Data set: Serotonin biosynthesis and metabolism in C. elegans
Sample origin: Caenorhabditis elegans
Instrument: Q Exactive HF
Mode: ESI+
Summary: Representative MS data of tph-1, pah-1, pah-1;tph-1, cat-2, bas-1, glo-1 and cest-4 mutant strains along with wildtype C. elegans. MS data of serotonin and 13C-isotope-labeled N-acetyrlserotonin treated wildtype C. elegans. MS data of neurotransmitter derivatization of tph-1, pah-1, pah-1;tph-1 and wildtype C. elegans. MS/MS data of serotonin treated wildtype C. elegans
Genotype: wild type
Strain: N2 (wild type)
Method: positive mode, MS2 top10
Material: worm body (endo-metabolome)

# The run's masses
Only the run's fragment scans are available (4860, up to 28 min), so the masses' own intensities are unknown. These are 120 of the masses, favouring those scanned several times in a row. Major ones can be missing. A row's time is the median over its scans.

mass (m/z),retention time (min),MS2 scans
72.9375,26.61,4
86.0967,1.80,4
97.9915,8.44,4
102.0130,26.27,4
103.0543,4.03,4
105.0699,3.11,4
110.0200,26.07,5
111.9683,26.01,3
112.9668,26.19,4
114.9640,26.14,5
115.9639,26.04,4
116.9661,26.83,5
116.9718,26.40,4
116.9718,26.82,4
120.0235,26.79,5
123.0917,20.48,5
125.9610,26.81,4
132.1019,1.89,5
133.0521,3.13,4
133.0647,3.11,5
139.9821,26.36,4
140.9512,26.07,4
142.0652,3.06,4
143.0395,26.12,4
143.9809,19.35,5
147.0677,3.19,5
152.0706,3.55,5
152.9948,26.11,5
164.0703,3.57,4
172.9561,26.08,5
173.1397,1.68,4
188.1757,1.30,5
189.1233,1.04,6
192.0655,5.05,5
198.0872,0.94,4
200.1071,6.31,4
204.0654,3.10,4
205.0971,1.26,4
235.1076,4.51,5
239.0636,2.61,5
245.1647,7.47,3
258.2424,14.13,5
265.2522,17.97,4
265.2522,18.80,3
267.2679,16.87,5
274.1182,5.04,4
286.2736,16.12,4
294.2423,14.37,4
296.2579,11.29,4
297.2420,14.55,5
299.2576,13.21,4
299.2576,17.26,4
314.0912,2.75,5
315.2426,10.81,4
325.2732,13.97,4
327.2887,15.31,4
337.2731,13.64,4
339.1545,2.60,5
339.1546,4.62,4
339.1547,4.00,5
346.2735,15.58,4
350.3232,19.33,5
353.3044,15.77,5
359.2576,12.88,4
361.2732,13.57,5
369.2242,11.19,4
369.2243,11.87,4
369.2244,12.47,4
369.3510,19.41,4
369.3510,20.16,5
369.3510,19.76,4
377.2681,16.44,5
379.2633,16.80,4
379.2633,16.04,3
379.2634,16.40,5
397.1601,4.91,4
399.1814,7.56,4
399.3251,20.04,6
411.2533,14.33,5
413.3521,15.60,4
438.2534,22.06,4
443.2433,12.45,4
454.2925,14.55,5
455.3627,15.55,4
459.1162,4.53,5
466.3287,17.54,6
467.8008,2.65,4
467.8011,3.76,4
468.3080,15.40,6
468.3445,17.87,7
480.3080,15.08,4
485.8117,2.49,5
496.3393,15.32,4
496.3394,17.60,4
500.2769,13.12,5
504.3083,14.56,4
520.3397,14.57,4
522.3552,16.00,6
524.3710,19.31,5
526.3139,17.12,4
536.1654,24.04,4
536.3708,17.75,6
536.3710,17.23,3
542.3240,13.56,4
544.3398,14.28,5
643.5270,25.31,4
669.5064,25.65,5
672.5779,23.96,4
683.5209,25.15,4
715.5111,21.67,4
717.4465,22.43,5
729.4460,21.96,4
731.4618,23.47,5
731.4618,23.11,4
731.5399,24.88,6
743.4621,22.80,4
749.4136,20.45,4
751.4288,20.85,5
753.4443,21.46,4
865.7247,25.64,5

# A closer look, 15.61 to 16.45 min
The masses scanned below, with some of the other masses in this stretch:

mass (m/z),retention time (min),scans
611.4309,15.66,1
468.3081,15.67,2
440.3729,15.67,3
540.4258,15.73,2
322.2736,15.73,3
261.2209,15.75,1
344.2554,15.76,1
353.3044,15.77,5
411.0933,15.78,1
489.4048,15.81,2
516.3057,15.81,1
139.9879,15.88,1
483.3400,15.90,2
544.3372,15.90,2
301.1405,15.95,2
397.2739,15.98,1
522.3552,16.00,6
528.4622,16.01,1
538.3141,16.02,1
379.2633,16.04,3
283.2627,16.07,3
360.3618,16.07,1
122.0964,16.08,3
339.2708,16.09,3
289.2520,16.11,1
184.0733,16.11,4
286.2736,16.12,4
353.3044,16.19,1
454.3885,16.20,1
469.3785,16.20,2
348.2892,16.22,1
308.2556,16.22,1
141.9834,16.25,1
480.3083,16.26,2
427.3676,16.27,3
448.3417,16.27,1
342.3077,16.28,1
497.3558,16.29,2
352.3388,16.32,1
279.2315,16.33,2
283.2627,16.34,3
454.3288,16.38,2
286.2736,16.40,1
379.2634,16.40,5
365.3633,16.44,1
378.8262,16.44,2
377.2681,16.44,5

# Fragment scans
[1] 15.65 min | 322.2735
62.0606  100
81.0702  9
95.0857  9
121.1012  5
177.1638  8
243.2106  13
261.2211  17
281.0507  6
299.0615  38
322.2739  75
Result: Lipid: NAE 18:3 (C20H35NO2, [M+H]+). The chain is known only by its carbons and double bonds.
Peak assignments:
  m/z 62.0606 C2H8NO+
  m/z 81.0702 C6H9+
  m/z 95.0857 C7H11+
  m/z 121.1012 C9H13+
  m/z 177.1638 C13H21+
  m/z 243.2106 C18H27+
  m/z 261.2211 C18H29O+
  m/z 322.2739 C20H36NO2+ precursor

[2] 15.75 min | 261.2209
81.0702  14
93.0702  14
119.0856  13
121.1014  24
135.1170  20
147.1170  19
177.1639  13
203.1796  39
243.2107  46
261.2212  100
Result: Composition C18H29O+; not identified further. Class: Fatty Acyls.
Peak assignments:
  m/z 81.0702 C6H9+
  m/z 93.0702 C7H9+
  m/z 119.0856 C9H11+
  m/z 121.1014 C9H13+
  m/z 135.1170 C10H15+
  m/z 147.1170 C11H15+
  m/z 177.1639 C13H21+
  m/z 203.1796 C15H23+
  m/z 243.2107 C18H27+
  m/z 261.2212 C18H29O+ precursor

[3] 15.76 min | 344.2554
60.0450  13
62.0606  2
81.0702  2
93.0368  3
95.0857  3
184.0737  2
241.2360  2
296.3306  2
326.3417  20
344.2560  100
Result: Appears at about the same time as scan 1, and the two masses fit one molecule, C20H35NO2, as [M+H]+ there and [M+Na]+ here. The ion is then C20H35NNaO2+.

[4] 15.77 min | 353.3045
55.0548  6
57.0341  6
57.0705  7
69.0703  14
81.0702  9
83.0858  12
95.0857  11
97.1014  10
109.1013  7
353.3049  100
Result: Composition C22H41O3+; not identified further. Class: Glycerolipids.
Peak assignments:
  m/z 55.0548 C4H7+
  m/z 57.0341 C3H5O+
  m/z 57.0705 C4H9+
  m/z 69.0703 C5H9+
  m/z 81.0702 C6H9+
  m/z 83.0858 C6H11+
  m/z 95.0857 C7H11+
  m/z 97.1014 C7H13+
  m/z 109.1013 C8H13+
  m/z 353.3049 C22H41O3+ precursor

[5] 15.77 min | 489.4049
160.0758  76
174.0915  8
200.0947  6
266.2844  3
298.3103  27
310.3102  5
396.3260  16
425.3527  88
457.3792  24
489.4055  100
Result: C30H53N2O3+; most likely C30H52N2O3 as [M+H]+. No structure assigned. Class: Indoles and derivatives.
Peak assignments:
  m/z 160.0758 C10H10NO+
  m/z 174.0915 C11H12NO+
  m/z 298.3103 C19H40NO+
  m/z 310.3102 C20H40NO+
  m/z 396.3260 C27H42NO+
  m/z 425.3527 C28H45N2O+
  m/z 457.3792 C29H49N2O2+
  m/z 489.4055 C30H53N2O3+ precursor

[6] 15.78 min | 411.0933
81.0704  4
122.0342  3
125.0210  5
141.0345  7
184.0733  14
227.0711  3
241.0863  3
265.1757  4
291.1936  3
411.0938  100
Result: Low-mass fragments fit 81.0704 C6H9+. No formula scored well. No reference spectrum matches.

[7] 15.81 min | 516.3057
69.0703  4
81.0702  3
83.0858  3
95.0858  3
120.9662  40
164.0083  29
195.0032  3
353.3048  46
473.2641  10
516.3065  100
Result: C24H48NNaO7P+; most likely C24H48NO7P as [M+Na]+. No structure assigned. Class: Glycerophospholipids.
Peak assignments:
  m/z 69.0703 C5H9+
  m/z 81.0702 C6H9+
  m/z 83.0858 C6H11+
  m/z 95.0858 C7H11+
  m/z 164.0083 C2H8NNaO4P+
  m/z 195.0032 C3H9NaO6P+
  m/z 353.3048 C22H41O3+
  m/z 473.2641 C22H43NaO7P+
  m/z 516.3065 C24H48NNaO7P+ precursor

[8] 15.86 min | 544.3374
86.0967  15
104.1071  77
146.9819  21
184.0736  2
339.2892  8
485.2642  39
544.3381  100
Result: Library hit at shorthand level: LPC 18:1 | C26H52NO7P | [M+Na]+. Double-bond position and branching are not determined. Class: lysophosphatidylcholine.
Peak assignments:
  m/z 86.0967 C5H12N+
  m/z 104.1071 C5H14NO+
  m/z 146.9819 C2H5NaO4P+
  m/z 339.2892 C21H39O3+
  m/z 485.2642 C23H43NaO7P+
  m/z 544.3381 C26H52NNaO7P+ precursor

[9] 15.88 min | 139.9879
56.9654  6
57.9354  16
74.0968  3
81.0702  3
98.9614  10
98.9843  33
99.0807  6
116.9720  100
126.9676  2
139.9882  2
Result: Reads as inorganic or metal-containing ion.

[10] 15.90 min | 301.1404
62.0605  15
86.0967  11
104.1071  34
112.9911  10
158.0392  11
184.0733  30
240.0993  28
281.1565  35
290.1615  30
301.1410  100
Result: Low-mass fragments fit 104.1071 C5H14NO+, 86.0967 C5H12N+, 62.0605 C2H8NO+. Possible markers: 104.1071 (choline). No formula scored well. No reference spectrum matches.

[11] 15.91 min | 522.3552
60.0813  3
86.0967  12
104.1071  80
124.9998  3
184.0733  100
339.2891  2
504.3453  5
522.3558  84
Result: lysophosphatidylcholine; LPC 18:1; C26H52NO7P; [M+H]+.
Peak assignments:
  m/z 86.0967 C5H12N+
  m/z 104.1071 C5H14NO+
  m/z 184.0733 C5H15NO4P+
  m/z 504.3453 C26H51NO6P+
  m/z 522.3558 C26H53NO7P+ precursor

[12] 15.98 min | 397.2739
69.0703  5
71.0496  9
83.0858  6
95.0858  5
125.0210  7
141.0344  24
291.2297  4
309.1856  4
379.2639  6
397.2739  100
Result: Ion formula probably C26H37O3+.
Peak assignments:
  m/z 69.0703 C5H9+
  m/z 71.0496 C4H7O+
  m/z 83.0858 C6H11+
  m/z 95.0858 C7H11+
  m/z 309.1856 C21H25O2+
  m/z 379.2639 C26H35O2+
  m/z 397.2739 C26H37O3+ precursor

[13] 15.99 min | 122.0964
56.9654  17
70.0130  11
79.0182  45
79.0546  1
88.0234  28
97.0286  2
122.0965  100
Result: Ion formula probably C8H12N+. The call may need more than this one scan. Some main peaks are unassigned, so the spectrum may be mixed.

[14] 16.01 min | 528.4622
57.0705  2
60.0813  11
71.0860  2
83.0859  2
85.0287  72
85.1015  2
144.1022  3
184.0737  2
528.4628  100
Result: Composition C31H62NO5+; not identified further. Class: Fatty Acyls.
Peak assignments:
  m/z 60.0813 C3H10N+
  m/z 85.0287 C4H5O2+
  m/z 144.1022 C7H14NO2+
  m/z 528.4628 C31H62NO5+ precursor

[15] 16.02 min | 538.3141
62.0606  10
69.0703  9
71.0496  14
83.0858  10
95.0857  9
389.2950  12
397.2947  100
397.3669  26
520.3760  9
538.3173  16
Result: Ion formula probably C25H49NO9P+. Class: Glycerophospholipids.
Peak assignments:
  m/z 62.0606 C2H8NO+
  m/z 69.0703 C5H9+
  m/z 71.0496 C4H7O+
  m/z 83.0858 C6H11+
  m/z 95.0857 C7H11+
  m/z 397.2947 C23H41O5+
  m/z 538.3173 C25H49NO9P+ precursor

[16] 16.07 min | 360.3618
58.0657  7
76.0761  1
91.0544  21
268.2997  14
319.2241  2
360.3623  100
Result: Cetalkonium, CCCCCCCCCCCCCCCC[N+](C)(C)Cc1ccccc1 or a close isomer (C25H46N, [M]+). Class: Benzene and substituted derivatives.
Peak assignments:
  m/z 58.0657 C3H8N+
  m/z 91.0544 C7H7+
  m/z 268.2997 C18H38N+
  m/z 360.3623 C25H46N+ precursor

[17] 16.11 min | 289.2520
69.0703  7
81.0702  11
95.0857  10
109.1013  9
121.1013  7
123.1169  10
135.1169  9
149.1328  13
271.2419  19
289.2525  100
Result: Composition C20H33O+; not identified further.
Peak assignments:
  m/z 69.0703 C5H9+
  m/z 81.0702 C6H9+
  m/z 95.0857 C7H11+
  m/z 109.1013 C8H13+
  m/z 121.1013 C9H13+
  m/z 123.1169 C9H15+
  m/z 135.1169 C10H15+
  m/z 149.1328 C11H17+
  m/z 271.2419 C20H31+
  m/z 289.2525 C20H33O+ precursor

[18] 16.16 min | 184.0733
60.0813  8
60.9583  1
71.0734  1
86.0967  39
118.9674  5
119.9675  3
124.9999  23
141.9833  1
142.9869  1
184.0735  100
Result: Composition C5H15NO4P+; not identified further. Class: Organonitrogen compounds. May be an in-source fragment.
Peak assignments:
  m/z 60.0813 C3H10N+
  m/z 86.0967 C5H12N+
  m/z 124.9999 C2H6O4P+
  m/z 184.0735 C5H15NO4P+ precursor

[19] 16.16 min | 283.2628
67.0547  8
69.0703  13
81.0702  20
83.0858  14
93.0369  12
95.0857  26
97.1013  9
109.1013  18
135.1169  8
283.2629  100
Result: C18H35O2+; most likely C18H34O2 as [M+H]+. No structure assigned.
Peak assignments:
  m/z 67.0547 C5H7+
  m/z 69.0703 C5H9+
  m/z 81.0702 C6H9+
  m/z 83.0858 C6H11+
  m/z 95.0857 C7H11+
  m/z 97.1013 C7H13+
  m/z 109.1013 C8H13+
  m/z 135.1169 C10H15+
  m/z 283.2629 C18H35O2+ precursor

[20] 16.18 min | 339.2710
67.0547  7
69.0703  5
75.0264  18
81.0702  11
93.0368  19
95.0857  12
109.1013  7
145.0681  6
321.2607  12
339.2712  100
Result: Precursor ion composition C21H39OS+; no structure assigned.
Peak assignments:
  m/z 67.0547 C5H7+
  m/z 69.0703 C5H9+
  m/z 75.0264 C3H7S+
  m/z 81.0702 C6H9+
  m/z 93.0368 C3H9OS+
  m/z 95.0857 C7H11+
  m/z 109.1013 C8H13+
  m/z 145.0681 C7H13OS+
  m/z 321.2607 C21H37S+
  m/z 339.2712 C21H39OS+ precursor

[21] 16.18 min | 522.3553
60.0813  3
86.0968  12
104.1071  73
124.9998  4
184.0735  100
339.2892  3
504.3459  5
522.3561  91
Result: LPC 18:1, C26H52NO7P, [M+H]+; lysophosphatidylcholine by its class-specific fragments. The chain is known only by its carbons and double bonds.
Peak assignments:
  m/z 86.0968 C5H12N+
  m/z 104.1071 C5H14NO+
  m/z 184.0735 C5H15NO4P+
  m/z 504.3459 C26H51NO6P+
  m/z 522.3561 C26H53NO7P+ precursor

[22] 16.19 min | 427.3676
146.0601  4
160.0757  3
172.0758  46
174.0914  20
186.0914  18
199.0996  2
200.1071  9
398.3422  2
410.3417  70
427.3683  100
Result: C28H47N2O+; most likely C28H46N2O as [M+H]+. No structure assigned.
Peak assignments:
  m/z 146.0601 C9H8NO+
  m/z 160.0757 C10H10NO+
  m/z 172.0758 C11H10NO+
  m/z 174.0914 C11H12NO+
  m/z 186.0914 C12H12NO+
  m/z 200.1071 C13H14NO+
  m/z 410.3417 C28H44NO+
  m/z 427.3683 C28H47N2O+ precursor

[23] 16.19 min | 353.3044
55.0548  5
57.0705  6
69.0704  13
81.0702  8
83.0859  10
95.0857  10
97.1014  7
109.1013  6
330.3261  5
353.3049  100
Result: Composition C22H41O3+; not identified further. Class: Glycerolipids.
Peak assignments:
  m/z 55.0548 C4H7+
  m/z 57.0705 C4H9+
  m/z 69.0704 C5H9+
  m/z 81.0702 C6H9+
  m/z 83.0859 C6H11+
  m/z 95.0857 C7H11+
  m/z 97.1014 C7H13+
  m/z 109.1013 C8H13+
  m/z 353.3049 C22H41O3+ precursor

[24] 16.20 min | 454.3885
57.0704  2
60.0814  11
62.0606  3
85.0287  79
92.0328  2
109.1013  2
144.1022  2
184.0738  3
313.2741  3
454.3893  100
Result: [M+H]+ of CAR 20:1, C27H51NO4 (rule-based lipid annotation). The chain is known only by its carbons and double bonds.
Peak assignments:
  m/z 60.0814 C3H10N+
  m/z 85.0287 C4H5O2+
  m/z 454.3893 C27H52NO4+ precursor

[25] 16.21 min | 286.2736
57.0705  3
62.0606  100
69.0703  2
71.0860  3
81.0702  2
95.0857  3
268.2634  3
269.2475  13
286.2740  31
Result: C17H36NO2+; most likely C17H35NO2 as [M+H]+. No structure assigned. Class: Organonitrogen compounds.
Peak assignments:
  m/z 62.0606 C2H8NO+
  m/z 269.2475 C17H33O2+
  m/z 286.2740 C17H36NO2+ precursor

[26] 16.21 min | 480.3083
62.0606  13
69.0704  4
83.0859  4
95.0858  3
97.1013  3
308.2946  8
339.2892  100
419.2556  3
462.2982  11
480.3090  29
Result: Fragments are those of a lysophosphatidylethanolamine. Mass fits LPE 18:1, C23H46NO7P, as [M+H]+.
Peak assignments:
  m/z 62.0606 C2H8NO+
  m/z 308.2946 C20H38NO+
  m/z 339.2892 C21H39O3+
  m/z 462.2982 C23H45NO6P+
  m/z 480.3090 C23H47NO7P+ precursor

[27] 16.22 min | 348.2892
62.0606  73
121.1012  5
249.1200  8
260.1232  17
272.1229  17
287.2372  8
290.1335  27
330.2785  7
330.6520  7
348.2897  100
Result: N-acylethanolamine; NAE 20:4; C22H37NO2; [M+H]+.
Peak assignments:
  m/z 62.0606 C2H8NO+
  m/z 121.1012 C9H13+
  m/z 287.2372 C20H31O+
  m/z 330.2785 C22H36NO+
  m/z 348.2897 C22H38NO2+ precursor

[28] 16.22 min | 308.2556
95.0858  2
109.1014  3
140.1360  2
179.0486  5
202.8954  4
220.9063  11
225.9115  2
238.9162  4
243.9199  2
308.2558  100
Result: Composition C17H35NNaO2+; not identified further. This ion alone may not settle the call.

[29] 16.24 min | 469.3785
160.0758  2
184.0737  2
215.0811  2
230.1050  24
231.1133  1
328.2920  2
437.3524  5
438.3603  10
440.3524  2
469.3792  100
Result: Precursor loses CH4O to 437.3524. Ranked ion formulas (unconfirmed): C30H49N2O2+, score 0.70. The first would be C30H48N2O2 as [M+H]+. Assuming C30H49N2O2+: assigned ions: 440.3524 C29H46NO2+, 437.3524 C29H45N2O+, 231.1133 C13H15N2O2+, 215.0811 C12H11N2O2+, 160.0758 C10H10NO+. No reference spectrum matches.

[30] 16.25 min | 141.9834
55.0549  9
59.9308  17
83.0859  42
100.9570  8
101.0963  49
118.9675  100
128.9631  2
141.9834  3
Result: Reads as inorganic or metal-containing ion.

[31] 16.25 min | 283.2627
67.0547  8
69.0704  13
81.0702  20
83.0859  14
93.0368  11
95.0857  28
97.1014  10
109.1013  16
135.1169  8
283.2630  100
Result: C18H35O2+; most likely C18H34O2 as [M+H]+. No structure assigned.
Peak assignments:
  m/z 67.0547 C5H7+
  m/z 69.0704 C5H9+
  m/z 81.0702 C6H9+
  m/z 83.0859 C6H11+
  m/z 95.0857 C7H11+
  m/z 97.1014 C7H13+
  m/z 109.1013 C8H13+
  m/z 135.1169 C10H15+
  m/z 283.2630 C18H35O2+ precursor

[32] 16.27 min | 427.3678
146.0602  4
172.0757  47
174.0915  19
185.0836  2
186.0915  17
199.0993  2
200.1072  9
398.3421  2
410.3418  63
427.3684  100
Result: C28H47N2O+; most likely C28H46N2O as [M+H]+. No structure assigned.
Peak assignments:
  m/z 146.0602 C9H8NO+
  m/z 172.0757 C11H10NO+
  m/z 174.0915 C11H12NO+
  m/z 186.0915 C12H12NO+
  m/z 200.1072 C13H14NO+
  m/z 410.3418 C28H44NO+
  m/z 427.3684 C28H47N2O+ precursor

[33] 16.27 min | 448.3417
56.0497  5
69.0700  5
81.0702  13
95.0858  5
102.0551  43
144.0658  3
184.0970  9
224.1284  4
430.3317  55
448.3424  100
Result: Ion formula probably C27H46NO4+.
Peak assignments:
  m/z 56.0497 C3H6N+
  m/z 69.0700 C5H9+
  m/z 81.0702 C6H9+
  m/z 95.0858 C7H11+
  m/z 102.0551 C4H8NO2+
  m/z 144.0658 C6H10NO3+
  m/z 184.0970 C9H14NO3+
  m/z 224.1284 C12H18NO3+
  m/z 430.3317 C27H44NO3+
  m/z 448.3424 C27H46NO4+ precursor

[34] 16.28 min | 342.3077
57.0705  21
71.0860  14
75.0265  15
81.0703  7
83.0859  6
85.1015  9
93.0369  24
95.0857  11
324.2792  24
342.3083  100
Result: Low-mass fragments fit 95.0857 C7H11+, 85.1015 C6H13+, 83.0859 C6H11+, 81.0703 C6H9+, 71.0860 C5H11+, 57.0705 C4H9+. No formula scored well. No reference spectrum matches.

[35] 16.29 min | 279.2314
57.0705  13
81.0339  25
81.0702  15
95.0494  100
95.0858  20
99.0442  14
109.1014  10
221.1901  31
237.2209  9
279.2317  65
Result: Composition C18H31O2+; not identified further.
Peak assignments:
  m/z 57.0705 C4H9+
  m/z 81.0339 C5H5O+
  m/z 81.0702 C6H9+
  m/z 95.0494 C6H7O+
  m/z 95.0858 C7H11+
  m/z 99.0442 C5H7O2+
  m/z 109.1014 C8H13+
  m/z 221.1901 C15H25O+
  m/z 237.2209 C16H29O+
  m/z 279.2317 C18H31O2+ precursor

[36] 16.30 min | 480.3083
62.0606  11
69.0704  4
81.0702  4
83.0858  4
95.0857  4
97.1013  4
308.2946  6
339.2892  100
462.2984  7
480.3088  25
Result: LPE 18:1, C23H46NO7P, [M+H]+; lysophosphatidylethanolamine by its class-specific fragments. Double-bond position and branching are not determined.
Peak assignments:
  m/z 62.0606 C2H8NO+
  m/z 97.1013 C7H13+
  m/z 308.2946 C20H38NO+
  m/z 339.2892 C21H39O3+
  m/z 462.2984 C23H45NO6P+
  m/z 480.3088 C23H47NO7P+ precursor

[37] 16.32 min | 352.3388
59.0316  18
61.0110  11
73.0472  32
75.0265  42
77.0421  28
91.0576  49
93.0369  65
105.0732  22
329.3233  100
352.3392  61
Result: No formula scored well. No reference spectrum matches.

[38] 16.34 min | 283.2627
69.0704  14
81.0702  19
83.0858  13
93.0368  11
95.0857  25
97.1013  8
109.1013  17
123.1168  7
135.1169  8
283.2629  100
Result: C18H35O2+; most likely C18H34O2 as [M+H]+. No structure assigned.
Peak assignments:
  m/z 69.0704 C5H9+
  m/z 81.0702 C6H9+
  m/z 83.0858 C6H11+
  m/z 95.0857 C7H11+
  m/z 97.1013 C7H13+
  m/z 109.1013 C8H13+
  m/z 123.1168 C9H15+
  m/z 135.1169 C10H15+
  m/z 283.2629 C18H35O2+ precursor

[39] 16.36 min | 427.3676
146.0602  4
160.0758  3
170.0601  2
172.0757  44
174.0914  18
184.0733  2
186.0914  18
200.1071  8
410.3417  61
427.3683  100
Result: C28H47N2O+; most likely C28H46N2O as [M+H]+. No structure assigned.
Peak assignments:
  m/z 146.0602 C9H8NO+
  m/z 160.0758 C10H10NO+
  m/z 172.0757 C11H10NO+
  m/z 174.0914 C11H12NO+
  m/z 186.0914 C12H12NO+
  m/z 200.1071 C13H14NO+
  m/z 410.3417 C28H44NO+
  m/z 427.3683 C28H47N2O+ precursor

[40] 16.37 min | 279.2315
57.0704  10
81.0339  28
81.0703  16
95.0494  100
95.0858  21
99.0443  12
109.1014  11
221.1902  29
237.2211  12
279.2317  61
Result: Composition C18H31O2+; not identified further.
Peak assignments:
  m/z 57.0704 C4H9+
  m/z 81.0339 C5H5O+
  m/z 81.0703 C6H9+
  m/z 95.0494 C6H7O+
  m/z 95.0858 C7H11+
  m/z 99.0443 C5H7O2+
  m/z 109.1014 C8H13+
  m/z 221.1902 C15H25O+
  m/z 237.2211 C16H29O+
  m/z 279.2317 C18H31O2+ precursor

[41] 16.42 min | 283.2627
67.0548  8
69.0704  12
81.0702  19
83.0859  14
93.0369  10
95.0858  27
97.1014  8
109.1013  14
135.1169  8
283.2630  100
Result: C18H35O2+; most likely C18H34O2 as [M+H]+. No structure assigned.
Peak assignments:
  m/z 67.0548 C5H7+
  m/z 69.0704 C5H9+
  m/z 81.0702 C6H9+
  m/z 83.0859 C6H11+
  m/z 95.0858 C7H11+
  m/z 97.1014 C7H13+
  m/z 109.1013 C8H13+
  m/z 135.1169 C10H15+
  m/z 283.2630 C18H35O2+ precursor

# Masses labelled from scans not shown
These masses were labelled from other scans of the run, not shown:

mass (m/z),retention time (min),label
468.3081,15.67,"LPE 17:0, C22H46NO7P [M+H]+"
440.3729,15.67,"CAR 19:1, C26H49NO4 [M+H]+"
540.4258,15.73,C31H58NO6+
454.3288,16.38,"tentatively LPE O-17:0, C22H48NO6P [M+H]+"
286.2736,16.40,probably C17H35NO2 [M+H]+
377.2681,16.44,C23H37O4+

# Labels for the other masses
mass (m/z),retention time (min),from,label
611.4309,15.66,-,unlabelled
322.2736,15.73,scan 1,"NAE 18:3, C20H35NO2 [M+H]+"
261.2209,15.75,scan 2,C18H29O+
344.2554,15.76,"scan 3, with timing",probably [M+Na]+ of the molecule that gives 322.2736 (NAE 18:3)
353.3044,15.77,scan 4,C22H41O3+
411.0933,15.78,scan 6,unlabelled
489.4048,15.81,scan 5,probably C30H52N2O3 [M+H]+
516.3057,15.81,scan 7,probably C24H48NO7P [M+Na]+
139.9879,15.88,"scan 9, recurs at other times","probably an inorganic or metal-containing ion (perhaps background, or a peak's tail)"
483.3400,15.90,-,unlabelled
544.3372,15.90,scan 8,"putatively LPC 18:1, C26H52NO7P [M+Na]+"
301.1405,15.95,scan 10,unlabelled
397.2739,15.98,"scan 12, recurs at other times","tentatively C26H37O3+ (perhaps background, or a peak's tail)"
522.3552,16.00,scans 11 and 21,"LPC 18:1, C26H52NO7P [M+H]+"
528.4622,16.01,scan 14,C31H62NO5+
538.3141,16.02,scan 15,tentatively C25H49NO9P+
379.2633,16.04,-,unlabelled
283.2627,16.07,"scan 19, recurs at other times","probably C18H34O2 [M+H]+ (perhaps background, or a peak's tail)"
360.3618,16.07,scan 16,"Cetalkonium or an isomer, C25H46N [M]+, usually a lab contaminant"
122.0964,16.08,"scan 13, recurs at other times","tentatively C8H12N+ (the spectrum may be mixed) (perhaps background, or a peak's tail)"
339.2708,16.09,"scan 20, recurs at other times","C21H39OS+ (perhaps background, or a peak's tail)"
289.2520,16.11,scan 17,C20H33O+
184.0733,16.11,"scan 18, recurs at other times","C5H15NO4P+ (perhaps background, or a peak's tail)"
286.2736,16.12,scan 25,probably C17H35NO2 [M+H]+
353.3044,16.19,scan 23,C22H41O3+
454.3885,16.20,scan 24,"CAR 20:1, C27H51NO4 [M+H]+"
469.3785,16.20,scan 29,unlabelled
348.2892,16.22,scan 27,"NAE 20:4, C22H37NO2 [M+H]+"
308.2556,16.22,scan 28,probably C17H35NNaO2+
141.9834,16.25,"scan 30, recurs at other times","probably an inorganic or metal-containing ion (perhaps background, or a peak's tail)"
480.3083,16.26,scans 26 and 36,"LPE 18:1, C23H46NO7P [M+H]+"
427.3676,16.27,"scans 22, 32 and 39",probably C28H46N2O [M+H]+
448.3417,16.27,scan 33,tentatively C27H46NO4+
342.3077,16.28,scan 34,unlabelled
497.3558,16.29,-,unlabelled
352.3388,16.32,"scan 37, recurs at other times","unlabelled (perhaps background, or a peak's tail)"
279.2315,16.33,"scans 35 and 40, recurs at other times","C18H31O2+ (perhaps background, or a peak's tail)"
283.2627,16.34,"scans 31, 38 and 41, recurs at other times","probably C18H34O2 [M+H]+ (perhaps background, or a peak's tail)"
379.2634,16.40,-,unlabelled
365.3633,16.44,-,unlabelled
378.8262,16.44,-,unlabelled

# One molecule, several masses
- At 15.73 min, 2 masses probably come from one molecule, NAE 18:3 (C20H35NO2): 322.2736 [M+H]+ and 344.2554 [M+Na]+.